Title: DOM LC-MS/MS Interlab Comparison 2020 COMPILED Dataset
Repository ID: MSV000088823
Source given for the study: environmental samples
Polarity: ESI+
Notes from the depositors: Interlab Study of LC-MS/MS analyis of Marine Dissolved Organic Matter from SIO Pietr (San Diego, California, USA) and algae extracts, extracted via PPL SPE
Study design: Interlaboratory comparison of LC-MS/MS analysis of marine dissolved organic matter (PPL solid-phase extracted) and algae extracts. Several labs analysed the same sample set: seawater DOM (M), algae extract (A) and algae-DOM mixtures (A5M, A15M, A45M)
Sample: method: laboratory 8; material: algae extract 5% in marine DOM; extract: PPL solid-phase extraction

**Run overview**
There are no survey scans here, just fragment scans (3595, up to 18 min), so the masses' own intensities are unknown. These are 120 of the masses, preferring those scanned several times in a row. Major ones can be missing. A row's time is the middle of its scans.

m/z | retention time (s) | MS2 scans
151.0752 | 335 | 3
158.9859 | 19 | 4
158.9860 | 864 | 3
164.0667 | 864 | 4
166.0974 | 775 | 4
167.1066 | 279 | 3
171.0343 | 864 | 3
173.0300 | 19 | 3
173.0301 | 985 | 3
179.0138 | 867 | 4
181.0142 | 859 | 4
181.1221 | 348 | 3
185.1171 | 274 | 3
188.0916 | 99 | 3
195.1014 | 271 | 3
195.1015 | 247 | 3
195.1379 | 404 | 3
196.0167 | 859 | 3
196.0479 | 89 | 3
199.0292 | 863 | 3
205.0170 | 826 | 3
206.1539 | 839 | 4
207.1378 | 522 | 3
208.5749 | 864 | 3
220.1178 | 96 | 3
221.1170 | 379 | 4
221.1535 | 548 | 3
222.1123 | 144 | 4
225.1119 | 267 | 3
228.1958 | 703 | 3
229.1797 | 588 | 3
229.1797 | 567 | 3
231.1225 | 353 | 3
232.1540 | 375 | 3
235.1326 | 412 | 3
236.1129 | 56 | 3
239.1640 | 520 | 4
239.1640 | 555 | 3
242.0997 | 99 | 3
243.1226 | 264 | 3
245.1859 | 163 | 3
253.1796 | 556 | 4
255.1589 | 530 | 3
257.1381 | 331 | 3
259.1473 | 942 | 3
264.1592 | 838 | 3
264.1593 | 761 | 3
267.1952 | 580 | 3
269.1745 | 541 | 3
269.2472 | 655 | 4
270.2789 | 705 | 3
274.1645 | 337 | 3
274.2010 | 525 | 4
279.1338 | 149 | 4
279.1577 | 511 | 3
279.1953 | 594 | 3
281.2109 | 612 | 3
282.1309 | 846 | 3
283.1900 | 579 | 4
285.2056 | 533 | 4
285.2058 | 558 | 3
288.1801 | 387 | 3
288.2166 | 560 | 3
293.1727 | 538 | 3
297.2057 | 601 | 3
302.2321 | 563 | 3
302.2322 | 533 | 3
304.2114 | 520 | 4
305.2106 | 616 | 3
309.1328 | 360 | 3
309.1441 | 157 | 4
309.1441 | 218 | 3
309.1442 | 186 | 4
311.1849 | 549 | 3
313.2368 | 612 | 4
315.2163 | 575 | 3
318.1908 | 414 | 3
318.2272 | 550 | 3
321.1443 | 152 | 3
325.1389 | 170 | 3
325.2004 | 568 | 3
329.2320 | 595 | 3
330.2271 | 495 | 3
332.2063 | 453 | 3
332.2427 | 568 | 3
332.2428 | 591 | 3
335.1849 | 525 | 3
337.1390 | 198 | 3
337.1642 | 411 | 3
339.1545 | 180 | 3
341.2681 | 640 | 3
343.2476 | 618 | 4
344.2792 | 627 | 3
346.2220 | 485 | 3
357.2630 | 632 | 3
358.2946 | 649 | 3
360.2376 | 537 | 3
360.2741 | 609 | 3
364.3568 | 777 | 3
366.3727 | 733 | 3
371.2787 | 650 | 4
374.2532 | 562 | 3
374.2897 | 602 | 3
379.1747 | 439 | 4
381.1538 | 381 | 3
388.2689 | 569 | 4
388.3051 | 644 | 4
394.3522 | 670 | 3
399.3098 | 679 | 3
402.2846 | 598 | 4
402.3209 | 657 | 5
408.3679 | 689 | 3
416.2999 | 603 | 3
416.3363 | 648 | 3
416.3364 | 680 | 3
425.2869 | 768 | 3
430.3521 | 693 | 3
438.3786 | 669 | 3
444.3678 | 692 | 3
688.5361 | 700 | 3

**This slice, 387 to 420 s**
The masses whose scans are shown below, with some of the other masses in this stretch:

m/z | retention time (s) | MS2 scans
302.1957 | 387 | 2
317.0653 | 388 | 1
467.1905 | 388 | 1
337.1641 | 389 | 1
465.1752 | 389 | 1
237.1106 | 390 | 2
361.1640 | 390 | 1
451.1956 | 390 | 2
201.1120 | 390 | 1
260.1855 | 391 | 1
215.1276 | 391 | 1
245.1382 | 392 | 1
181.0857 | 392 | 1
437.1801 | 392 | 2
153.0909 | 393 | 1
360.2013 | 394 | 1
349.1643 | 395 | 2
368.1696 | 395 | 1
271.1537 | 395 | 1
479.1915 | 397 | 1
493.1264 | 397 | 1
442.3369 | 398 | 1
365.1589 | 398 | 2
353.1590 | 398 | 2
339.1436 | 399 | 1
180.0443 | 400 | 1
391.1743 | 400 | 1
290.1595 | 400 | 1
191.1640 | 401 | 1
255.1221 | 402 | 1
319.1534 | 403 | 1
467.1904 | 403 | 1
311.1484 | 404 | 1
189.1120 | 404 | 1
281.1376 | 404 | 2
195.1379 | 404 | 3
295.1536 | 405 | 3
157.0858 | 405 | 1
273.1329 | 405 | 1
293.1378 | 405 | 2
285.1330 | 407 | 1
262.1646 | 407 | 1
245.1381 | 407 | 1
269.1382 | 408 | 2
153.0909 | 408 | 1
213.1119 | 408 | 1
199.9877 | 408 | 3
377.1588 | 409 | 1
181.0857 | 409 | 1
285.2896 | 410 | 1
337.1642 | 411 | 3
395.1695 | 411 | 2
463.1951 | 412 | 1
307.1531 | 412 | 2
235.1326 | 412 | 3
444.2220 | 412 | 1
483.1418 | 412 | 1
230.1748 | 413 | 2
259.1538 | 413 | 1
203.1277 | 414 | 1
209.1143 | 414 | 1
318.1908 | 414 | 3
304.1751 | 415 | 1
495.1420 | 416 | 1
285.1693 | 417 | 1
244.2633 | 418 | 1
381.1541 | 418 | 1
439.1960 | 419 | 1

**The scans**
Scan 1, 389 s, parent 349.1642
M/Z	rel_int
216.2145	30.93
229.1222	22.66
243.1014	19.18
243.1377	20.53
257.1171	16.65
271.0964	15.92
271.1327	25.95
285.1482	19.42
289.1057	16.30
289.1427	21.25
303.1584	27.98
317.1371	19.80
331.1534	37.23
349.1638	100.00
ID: C19H25O6+; most likely C19H24O6 as [M+H]+. No structure assigned.
Peaks:
- m/z 349.1638 C19H25O6+ (precursor)
- m/z 285.1482 C18H21O3+ (loss of CH2O2 + H2O)
- m/z 271.1327 C17H19O3+ (loss of C2H6O3)
- m/z 271.0964 C16H15O4+
- m/z 257.1171 C16H17O3+ (loss of C3H8O3)
- m/z 243.1377 C16H19O2+
- m/z 243.1014 C15H15O3+
- m/z 229.1222 C15H17O2+

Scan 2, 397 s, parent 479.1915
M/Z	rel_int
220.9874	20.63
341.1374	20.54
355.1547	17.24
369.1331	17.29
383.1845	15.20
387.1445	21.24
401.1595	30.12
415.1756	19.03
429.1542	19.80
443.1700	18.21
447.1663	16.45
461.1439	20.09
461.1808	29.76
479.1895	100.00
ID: Best ion formula, uncertain: C24H31O10+.
Peaks:
- m/z 479.1895 C24H31O10+ (precursor)
- m/z 461.1808 C24H29O9+ (loss of H2O)
- m/z 447.1663 C23H27O9+ (loss of CH4O)
- m/z 443.1700 C24H27O8+ (loss of 2 H2O)
- m/z 429.1542 C23H25O8+
- m/z 415.1756 C23H27O7+ (loss of CH2O2 + H2O)
- m/z 401.1595 C22H25O7+ (loss of C2H6O3)
- m/z 387.1445 C21H23O7+ (loss of C3H8O3)
- m/z 369.1331 C21H21O6+
- m/z 355.1547 C21H23O5+

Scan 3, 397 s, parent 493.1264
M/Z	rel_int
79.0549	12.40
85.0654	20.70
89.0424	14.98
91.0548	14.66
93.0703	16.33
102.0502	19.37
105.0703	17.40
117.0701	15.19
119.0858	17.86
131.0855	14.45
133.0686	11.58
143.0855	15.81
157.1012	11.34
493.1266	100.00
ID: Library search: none. Candidate ion formulas, none certain: C22H25N2O9S+ 0.10. Low-mass fragments fit 157.1012 C12H13+, 143.0855 C11H11+, 131.0855 C10H11+, 119.0858 C9H11+, 117.0701 C9H9+, 105.0703 C8H9+, 93.0703 C7H9+, 91.0548 C7H7+, 85.0654 C5H9O+.

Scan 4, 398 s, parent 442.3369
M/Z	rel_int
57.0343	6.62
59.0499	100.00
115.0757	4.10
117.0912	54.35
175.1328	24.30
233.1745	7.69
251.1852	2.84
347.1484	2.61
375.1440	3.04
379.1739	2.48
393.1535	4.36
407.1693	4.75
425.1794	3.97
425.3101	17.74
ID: [M+NH4]+ of C21H44O8, probably PPG (7), CC(O)COC(C)COC(C)COC(C)COC(C)COC(C)COC(C)CO. Class: Organooxygen compounds.
Peaks:
- m/z 233.1745 C12H25O4+
- m/z 175.1328 C9H19O3+
- m/z 117.0912 C6H13O2+
- m/z 115.0757 C6H11O2+
- m/z 59.0499 C3H7O+
- m/z 57.0343 C3H5O+
Structure candidates for C21H44O8 [M+NH4]+, most likely first:
- PPG (7), CC(O)COC(C)COC(C)COC(C)COC(C)COC(C)COC(C)CO 84%
- CC(O)COCC(C)OCC(C)OCC(C)OCC(C)OCC(C)OCC(C)O 3%
- other 13%

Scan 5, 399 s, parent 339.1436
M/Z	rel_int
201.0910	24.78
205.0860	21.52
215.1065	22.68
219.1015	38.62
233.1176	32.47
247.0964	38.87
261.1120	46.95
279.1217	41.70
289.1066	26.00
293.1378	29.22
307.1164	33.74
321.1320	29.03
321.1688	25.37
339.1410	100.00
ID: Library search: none. Formula: undetermined. Precursor loses CH2O2 to 293.1378.

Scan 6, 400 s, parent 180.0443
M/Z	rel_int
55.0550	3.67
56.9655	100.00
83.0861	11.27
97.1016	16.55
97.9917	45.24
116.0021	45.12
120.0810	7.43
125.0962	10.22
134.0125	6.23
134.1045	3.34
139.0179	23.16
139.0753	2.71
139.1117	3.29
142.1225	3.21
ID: Likely calcium adduct ion: CaC6H10N3O+.

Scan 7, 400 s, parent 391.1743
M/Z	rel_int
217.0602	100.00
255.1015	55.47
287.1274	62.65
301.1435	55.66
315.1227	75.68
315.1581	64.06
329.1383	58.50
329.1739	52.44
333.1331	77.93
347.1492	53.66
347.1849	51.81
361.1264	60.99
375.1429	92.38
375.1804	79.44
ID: The ion is C21H27O7+.
Peaks:
- m/z 347.1492 C19H23O6+ (loss of C2H4O)
- m/z 333.1331 C18H21O6+ (loss of C3H6O)
- m/z 329.1383 C19H21O5+ (loss of C2H6O2)
- m/z 315.1227 C18H19O5+ (loss of C3H8O2)
- m/z 301.1435 C18H21O4+ (loss of C3H6O3)
- m/z 287.1274 C17H19O4+
- m/z 255.1015 C16H15O3+

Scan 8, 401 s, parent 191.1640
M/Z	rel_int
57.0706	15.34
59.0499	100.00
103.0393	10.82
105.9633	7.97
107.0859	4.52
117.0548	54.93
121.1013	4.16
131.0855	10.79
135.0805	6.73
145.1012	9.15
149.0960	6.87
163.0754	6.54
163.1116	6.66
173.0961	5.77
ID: C10H23O3+; most likely C10H22O3 as [M+H]+. No structure assigned. Class: Organooxygen compounds.
Peaks:
- m/z 121.1013 C9H13+
- m/z 107.0859 C8H11+
- m/z 59.0499 C3H7O+
- m/z 57.0706 C4H9+

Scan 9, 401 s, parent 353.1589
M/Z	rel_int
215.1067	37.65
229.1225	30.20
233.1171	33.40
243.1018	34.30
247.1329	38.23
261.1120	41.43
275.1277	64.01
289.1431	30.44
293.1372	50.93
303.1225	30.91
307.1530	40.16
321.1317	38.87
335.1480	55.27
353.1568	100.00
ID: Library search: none. Formula: undetermined. Precursor loses CH2O2 + H2O to 289.1431.

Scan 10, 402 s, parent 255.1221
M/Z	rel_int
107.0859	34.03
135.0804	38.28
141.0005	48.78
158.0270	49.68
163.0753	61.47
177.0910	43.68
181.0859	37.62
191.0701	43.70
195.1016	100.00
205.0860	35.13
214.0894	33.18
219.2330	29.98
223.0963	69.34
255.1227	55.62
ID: C13H19O5+; most likely C13H18O5 as [M+H]+. No structure assigned.
Peaks:
- m/z 255.1227 C13H19O5+ (precursor)
- m/z 223.0963 C12H15O4+ (loss of CH4O)
- m/z 205.0860 C12H13O3+
- m/z 195.1016 C11H15O3+ (loss of C2H4O2)
- m/z 191.0701 C11H11O3+
- m/z 181.0859 C10H13O3+ (loss of C3H6O2)
- m/z 177.0910 C11H13O2+ (loss of C2H6O3)
- m/z 163.0753 C10H11O2+ (loss of C3H8O3)
- m/z 135.0804 C9H11O+
- m/z 107.0859 C8H11+

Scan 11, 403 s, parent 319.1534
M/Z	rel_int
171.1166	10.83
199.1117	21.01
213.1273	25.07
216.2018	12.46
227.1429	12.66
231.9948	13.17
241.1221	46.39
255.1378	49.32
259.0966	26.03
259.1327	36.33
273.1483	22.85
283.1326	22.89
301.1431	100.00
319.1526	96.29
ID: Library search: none. Candidate ion formulas, none certain: C18H23O5+ 0.96. If right, neutral C18H22O5, [M+H]+. If C18H23O5+: peaks explained: 301.1431 C18H21O4+, 283.1326 C18H19O3+, 273.1483 C17H21O3+, 259.1327 C16H19O3+, 259.0966 C15H15O4+, 255.1378 C17H19O2+, 241.1221 C16H17O2+, 227.1429 C16H19O+, 213.1273 C15H17O+, 199.1117 C14H15O+, 171.1166 C13H15+. Precursor loses H2O to 301.1431, 2 H2O to 283.1326, C2H4O2 to 259.1327, CH2O2 + H2O to 255.1378.

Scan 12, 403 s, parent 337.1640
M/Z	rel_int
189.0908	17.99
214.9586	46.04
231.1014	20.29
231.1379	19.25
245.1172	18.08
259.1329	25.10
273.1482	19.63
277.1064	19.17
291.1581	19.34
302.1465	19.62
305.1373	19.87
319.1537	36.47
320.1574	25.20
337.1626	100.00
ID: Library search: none. Formula: undetermined. Precursor loses H2O to 319.1537, CH2O2 + H2O to 273.1482.

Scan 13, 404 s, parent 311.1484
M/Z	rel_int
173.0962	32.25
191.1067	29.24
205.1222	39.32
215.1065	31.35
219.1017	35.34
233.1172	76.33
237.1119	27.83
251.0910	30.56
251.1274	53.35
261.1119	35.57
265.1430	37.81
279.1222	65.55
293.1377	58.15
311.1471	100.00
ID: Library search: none. Formula: undetermined. Precursor loses H2O to 293.1377, CH4O to 279.1222, CH2O2 to 265.1430, C2H4O2 to 251.1274.

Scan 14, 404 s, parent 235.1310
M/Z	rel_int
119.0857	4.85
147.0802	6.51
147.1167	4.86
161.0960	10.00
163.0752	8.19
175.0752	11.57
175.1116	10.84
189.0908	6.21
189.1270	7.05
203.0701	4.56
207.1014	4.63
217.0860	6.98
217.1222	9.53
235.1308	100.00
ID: Best ion formula, uncertain: C12H20NaO3+. This scan alone may not settle the call.

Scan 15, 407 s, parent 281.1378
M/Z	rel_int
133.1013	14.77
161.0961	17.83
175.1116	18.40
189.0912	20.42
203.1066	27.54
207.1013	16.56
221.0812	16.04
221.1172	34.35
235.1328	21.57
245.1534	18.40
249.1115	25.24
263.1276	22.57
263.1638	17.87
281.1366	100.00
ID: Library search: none. Formula: undetermined. Precursor loses H2O to 263.1276, CH4O to 249.1115, CH2O2 to 235.1328, C2H4O2 to 221.1172. Low-mass fragments fit 161.0961 C11H13O+, 133.1013 C10H13+.

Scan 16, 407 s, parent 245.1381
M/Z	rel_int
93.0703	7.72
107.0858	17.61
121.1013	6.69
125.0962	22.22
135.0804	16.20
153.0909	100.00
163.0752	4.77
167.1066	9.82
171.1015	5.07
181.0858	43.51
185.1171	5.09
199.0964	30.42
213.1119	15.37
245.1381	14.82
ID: Tentatively dimethyl 4-oxodecanedioate, COC(=O)CCCCCC(=O)CCC(=O)OC or a related isomer (C12H20O5, [M+H]+).
Peaks:
- m/z 245.1381 C12H21O5+ (precursor)
- m/z 213.1119 C11H17O4+ (loss of CH4O)
- m/z 199.0964 C10H15O4+ (loss of C2H6O)
- m/z 185.1171 C10H17O3+ (loss of C2H4O2)
- m/z 181.0858 C10H13O3+
- m/z 171.1015 C9H15O3+ (loss of C3H6O2)
- m/z 167.1066 C10H15O2+ (loss of C2H6O3)
- m/z 163.0752 C10H11O2+
- m/z 153.0909 C9H13O2+ (loss of C3H8O3)
- m/z 135.0804 C9H11O+
- m/z 125.0962 C8H13O+
- m/z 121.1013 C9H13+
- m/z 107.0858 C8H11+
- m/z 93.0703 C7H9+
Structure candidates for C12H20O5 [M+H]+, most likely first:
- dimethyl 4-oxodecanedioate, COC(=O)CCCCCC(=O)CCC(=O)OC 38%
- dimethyl 5-oxodecanedioate, COC(=O)CCCCC(=O)CCCC(=O)OC 4%
- dimethyl 2-(3-oxobutyl)hexanedioate, COC(=O)CCCC(CCC(C)=O)C(=O)OC 3%
- other 55%

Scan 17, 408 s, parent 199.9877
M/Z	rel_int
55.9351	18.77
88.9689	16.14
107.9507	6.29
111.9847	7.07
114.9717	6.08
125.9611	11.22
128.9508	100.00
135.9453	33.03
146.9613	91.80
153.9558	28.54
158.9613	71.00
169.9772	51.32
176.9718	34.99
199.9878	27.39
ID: Reads as inorganic or metal-containing ion.

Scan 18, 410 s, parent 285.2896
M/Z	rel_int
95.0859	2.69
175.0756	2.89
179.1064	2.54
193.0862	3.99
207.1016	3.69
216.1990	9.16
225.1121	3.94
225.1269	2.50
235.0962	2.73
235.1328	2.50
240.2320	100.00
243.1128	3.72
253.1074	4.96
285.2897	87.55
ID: Best ion formula, uncertain: C17H37N2O+.
Peaks:
- m/z 285.2897 C17H37N2O+ (precursor)
- m/z 240.2320 C15H30NO+ (loss of C2H7N)
Structure candidates for C17H36N2O [M+H]+, most likely first:
- N-[3-(Dimethylamino)propyl]dodecanamide, CCCCCCCCCCCC(=O)NCCCN(C)C 18%
- N-[2-(dimethylamino)ethyl]tridecanamide, CCCCCCCCCCCCC(=O)NCCN(C)C 3%
- other 79%

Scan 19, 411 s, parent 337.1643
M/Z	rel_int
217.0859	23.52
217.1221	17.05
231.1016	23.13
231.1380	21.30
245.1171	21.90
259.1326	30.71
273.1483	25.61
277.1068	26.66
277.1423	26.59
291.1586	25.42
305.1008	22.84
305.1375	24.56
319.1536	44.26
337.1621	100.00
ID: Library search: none. Formula: undetermined. Precursor loses H2O to 319.1536, CH2O2 to 291.1586, CH2O2 + H2O to 273.1483.

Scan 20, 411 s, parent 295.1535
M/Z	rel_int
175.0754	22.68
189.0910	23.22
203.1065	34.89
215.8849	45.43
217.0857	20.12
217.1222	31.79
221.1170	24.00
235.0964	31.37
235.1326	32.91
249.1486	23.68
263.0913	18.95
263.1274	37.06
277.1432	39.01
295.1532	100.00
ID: C16H23O5+; most likely C16H22O5 as [M+H]+. No structure assigned.
Peaks:
- m/z 295.1532 C16H23O5+ (precursor)
- m/z 277.1432 C16H21O4+ (loss of H2O)
- m/z 263.1274 C15H19O4+ (loss of CH4O)
- m/z 249.1486 C15H21O3+ (loss of CH2O2)
- m/z 235.1326 C14H19O3+ (loss of C2H4O2)
- m/z 235.0964 C13H15O4+ (loss of C3H8O)
- m/z 221.1170 C13H17O3+ (loss of C3H6O2)
- m/z 217.1222 C14H17O2+ (loss of C2H6O3)
- m/z 217.0857 C13H13O3+
- m/z 203.1065 C13H15O2+ (loss of C3H8O3)
- m/z 189.0910 C12H13O2+
- m/z 175.0754 C11H11O2+

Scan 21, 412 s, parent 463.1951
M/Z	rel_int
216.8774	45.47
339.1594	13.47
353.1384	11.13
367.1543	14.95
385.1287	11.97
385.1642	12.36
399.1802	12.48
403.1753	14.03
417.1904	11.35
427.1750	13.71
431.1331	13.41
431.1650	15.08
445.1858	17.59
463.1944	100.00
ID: Best ion formula, uncertain: C24H31O9+. This ion alone may not settle the call.
Peaks:
- m/z 463.1944 C24H31O9+ (precursor)
- m/z 445.1858 C24H29O8+ (loss of H2O)
- m/z 427.1750 C24H27O7+ (loss of 2 H2O)
- m/z 417.1904 C23H29O7+ (loss of CH2O2)
- m/z 403.1753 C22H27O7+ (loss of C2H4O2)
- m/z 399.1802 C23H27O6+ (loss of CH2O2 + H2O)
- m/z 385.1642 C22H25O6+ (loss of C2H6O3)
- m/z 385.1287 C21H21O7+
- m/z 367.1543 C22H23O5+
- m/z 353.1384 C21H21O5+
- m/z 339.1594 C21H23O4+

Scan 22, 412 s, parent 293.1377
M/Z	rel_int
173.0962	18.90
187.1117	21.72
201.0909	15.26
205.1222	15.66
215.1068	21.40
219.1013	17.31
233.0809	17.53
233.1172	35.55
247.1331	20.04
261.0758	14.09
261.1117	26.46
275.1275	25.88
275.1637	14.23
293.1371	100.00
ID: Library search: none. Formula: undetermined. Precursor loses H2O to 275.1275, CH4O to 261.1117, CH2O2 to 247.1331, C2H4O2 to 233.1172.

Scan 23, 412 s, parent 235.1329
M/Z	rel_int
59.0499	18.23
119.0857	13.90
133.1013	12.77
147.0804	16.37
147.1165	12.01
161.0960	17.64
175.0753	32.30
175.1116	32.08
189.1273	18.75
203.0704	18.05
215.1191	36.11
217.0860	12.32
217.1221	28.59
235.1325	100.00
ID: The ion is C14H19O3+.
Peaks:
- m/z 235.1325 C14H19O3+ (precursor)
- m/z 217.1221 C14H17O2+ (loss of H2O)
- m/z 189.1273 C13H17O+ (loss of CH2O2)
- m/z 175.1116 C12H15O+ (loss of C2H4O2)
- m/z 175.0753 C11H11O2+ (loss of C3H8O)
- m/z 161.0960 C11H13O+ (loss of C3H6O2)
- m/z 147.1165 C11H15+ (loss of C3H4O3)
- m/z 147.0804 C10H11O+ (loss of C4H8O2)
- m/z 133.1013 C10H13+
- m/z 119.0857 C9H11+
- m/z 59.0499 C3H7O+

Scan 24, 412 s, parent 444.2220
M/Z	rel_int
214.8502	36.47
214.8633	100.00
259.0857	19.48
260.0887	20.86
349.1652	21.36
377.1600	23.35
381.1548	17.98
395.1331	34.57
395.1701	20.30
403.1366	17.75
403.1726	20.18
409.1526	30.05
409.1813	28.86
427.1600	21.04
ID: C21H34NO9+; most likely C21H30O9 as [M+NH4]+. No structure assigned. Some main peaks are unassigned, so the spectrum may be mixed.

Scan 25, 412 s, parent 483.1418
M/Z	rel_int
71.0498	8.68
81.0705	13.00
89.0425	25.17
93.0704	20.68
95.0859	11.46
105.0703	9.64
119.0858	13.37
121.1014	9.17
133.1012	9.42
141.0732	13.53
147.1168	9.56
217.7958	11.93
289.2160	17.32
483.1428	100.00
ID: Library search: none. Formula: undetermined. Low-mass fragments fit 147.1168 C11H15+, 133.1012 C10H13+, 121.1014 C9H13+, 119.0858 C9H11+, 105.0703 C8H9+, 95.0859 C7H11+, 93.0704 C7H9+, 81.0705 C6H9+.

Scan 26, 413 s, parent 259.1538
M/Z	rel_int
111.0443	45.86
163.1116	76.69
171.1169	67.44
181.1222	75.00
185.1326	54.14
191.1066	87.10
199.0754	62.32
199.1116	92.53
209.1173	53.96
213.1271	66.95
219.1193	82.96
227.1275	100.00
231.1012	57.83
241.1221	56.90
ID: C13H23O5+; most likely C13H22O5 as [M+H]+. No structure assigned.

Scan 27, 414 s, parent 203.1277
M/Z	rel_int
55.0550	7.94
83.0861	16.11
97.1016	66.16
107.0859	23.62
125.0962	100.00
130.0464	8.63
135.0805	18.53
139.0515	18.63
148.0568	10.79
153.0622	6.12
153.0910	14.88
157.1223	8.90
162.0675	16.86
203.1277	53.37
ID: [M+H]+ of C10H18O4; best candidate, uncertain: COC(=O)CCCCCCCC(=O)O.
Peaks:
- m/z 203.1277 C10H19O4+ (precursor)
- m/z 157.1223 C9H17O2+ (loss of CH2O2)
- m/z 153.0910 C9H13O2+
- m/z 135.0805 C9H11O+
- m/z 125.0962 C8H13O+ (loss of C2H6O3)
- m/z 107.0859 C8H11+
- m/z 97.1016 C7H13+
- m/z 83.0861 C6H11+
- m/z 55.0550 C4H7+
Structure candidates for C10H18O4 [M+H]+, most likely first:
- COC(=O)CCCCCCCC(=O)O 64%
- Sebacic acid, O=C(O)CCCCCCCCC(=O)O 9%
- other 27%

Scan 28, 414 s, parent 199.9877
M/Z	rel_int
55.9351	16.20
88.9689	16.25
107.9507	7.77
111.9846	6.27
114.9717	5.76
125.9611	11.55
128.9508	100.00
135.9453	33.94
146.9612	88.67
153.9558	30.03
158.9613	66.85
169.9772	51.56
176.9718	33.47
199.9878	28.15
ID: Reads as inorganic or metal-containing ion.

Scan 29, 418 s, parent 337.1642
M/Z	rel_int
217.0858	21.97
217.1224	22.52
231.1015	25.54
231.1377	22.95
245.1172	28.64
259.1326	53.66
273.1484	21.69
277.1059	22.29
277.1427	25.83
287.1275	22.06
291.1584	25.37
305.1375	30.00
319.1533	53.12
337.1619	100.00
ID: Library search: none. Formula: undetermined. Precursor loses H2O to 319.1533, CH2O2 to 291.1584, C2H4O2 to 277.1427, CH2O2 + H2O to 273.1484.

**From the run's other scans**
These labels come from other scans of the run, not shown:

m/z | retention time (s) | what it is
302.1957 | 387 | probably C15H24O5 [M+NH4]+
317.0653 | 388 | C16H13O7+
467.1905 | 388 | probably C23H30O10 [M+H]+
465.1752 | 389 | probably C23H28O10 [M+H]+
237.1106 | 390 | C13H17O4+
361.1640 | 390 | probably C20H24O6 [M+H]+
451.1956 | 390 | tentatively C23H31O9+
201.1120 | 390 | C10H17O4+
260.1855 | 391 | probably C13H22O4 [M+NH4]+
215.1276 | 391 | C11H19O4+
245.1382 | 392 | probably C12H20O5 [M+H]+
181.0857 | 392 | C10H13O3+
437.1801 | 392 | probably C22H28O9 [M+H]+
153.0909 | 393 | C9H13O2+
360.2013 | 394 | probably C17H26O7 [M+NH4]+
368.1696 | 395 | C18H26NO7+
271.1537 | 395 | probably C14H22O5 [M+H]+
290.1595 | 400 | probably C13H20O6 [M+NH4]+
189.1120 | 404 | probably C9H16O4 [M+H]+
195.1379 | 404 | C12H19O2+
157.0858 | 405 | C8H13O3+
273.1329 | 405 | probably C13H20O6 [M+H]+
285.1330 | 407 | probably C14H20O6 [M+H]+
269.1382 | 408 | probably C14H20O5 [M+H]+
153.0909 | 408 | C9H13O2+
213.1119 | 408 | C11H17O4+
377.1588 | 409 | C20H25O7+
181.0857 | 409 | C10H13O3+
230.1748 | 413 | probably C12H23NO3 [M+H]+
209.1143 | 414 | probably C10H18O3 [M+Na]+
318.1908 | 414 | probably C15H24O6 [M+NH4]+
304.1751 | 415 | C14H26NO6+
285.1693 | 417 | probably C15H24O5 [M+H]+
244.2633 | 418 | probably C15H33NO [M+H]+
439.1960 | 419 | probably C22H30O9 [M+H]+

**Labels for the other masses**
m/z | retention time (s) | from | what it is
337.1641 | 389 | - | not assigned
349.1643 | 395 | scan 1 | probably C19H24O6 [M+H]+
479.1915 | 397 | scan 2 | tentatively C24H31O10+
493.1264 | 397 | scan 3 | not assigned
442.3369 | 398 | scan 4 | likely PPG (7), C21H44O8 [M+NH4]+, usually a lab contaminant
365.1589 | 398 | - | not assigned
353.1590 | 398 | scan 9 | not assigned
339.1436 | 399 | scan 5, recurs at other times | not assigned (perhaps background, or a peak's tail)
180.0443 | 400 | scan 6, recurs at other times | probably a calcium adduct ion (perhaps background, or a peak's tail)
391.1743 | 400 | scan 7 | C21H27O7+
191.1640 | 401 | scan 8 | probably C10H22O3 [M+H]+
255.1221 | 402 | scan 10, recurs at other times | probably C13H18O5 [M+H]+ (perhaps background, or a peak's tail)
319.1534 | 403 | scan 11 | not assigned
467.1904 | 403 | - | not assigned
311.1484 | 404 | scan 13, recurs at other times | not assigned (perhaps background, or a peak's tail)
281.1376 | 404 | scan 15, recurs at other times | not assigned (perhaps background, or a peak's tail)
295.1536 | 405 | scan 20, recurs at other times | probably C16H22O5 [M+H]+ (perhaps background, or a peak's tail)
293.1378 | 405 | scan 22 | not assigned
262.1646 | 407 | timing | probably [M+NH4]+ of the molecule that gives 245.1381 (tentatively dimethyl 4-oxodecanedioate or an isomer)
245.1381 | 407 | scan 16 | tentatively dimethyl 4-oxodecanedioate or an isomer, C12H20O5 [M+H]+
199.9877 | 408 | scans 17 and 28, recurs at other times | probably an inorganic or metal-containing ion (perhaps background, or a peak's tail)
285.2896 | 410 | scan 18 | tentatively C17H37N2O+
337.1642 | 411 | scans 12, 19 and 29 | not assigned
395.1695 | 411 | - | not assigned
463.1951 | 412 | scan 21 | tentatively C24H31O9+
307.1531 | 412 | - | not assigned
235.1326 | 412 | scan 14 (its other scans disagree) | tentatively C12H20NaO3+
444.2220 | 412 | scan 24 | probably C21H30O9 [M+NH4]+ (the spectrum may be mixed)
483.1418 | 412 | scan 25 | not assigned
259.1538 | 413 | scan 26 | probably C13H22O5 [M+H]+
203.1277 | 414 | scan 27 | tentatively COC(=O)CCCCCCCC(=O)O, C10H18O4 [M+H]+
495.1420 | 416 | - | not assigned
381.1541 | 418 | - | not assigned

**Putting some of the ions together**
- At 407 s, 2 masses probably come from one molecule, tentatively dimethyl 4-oxodecanedioate or an isomer (C12H20O5): 245.1381 [M+H]+ and 262.1646 [M+NH4]+.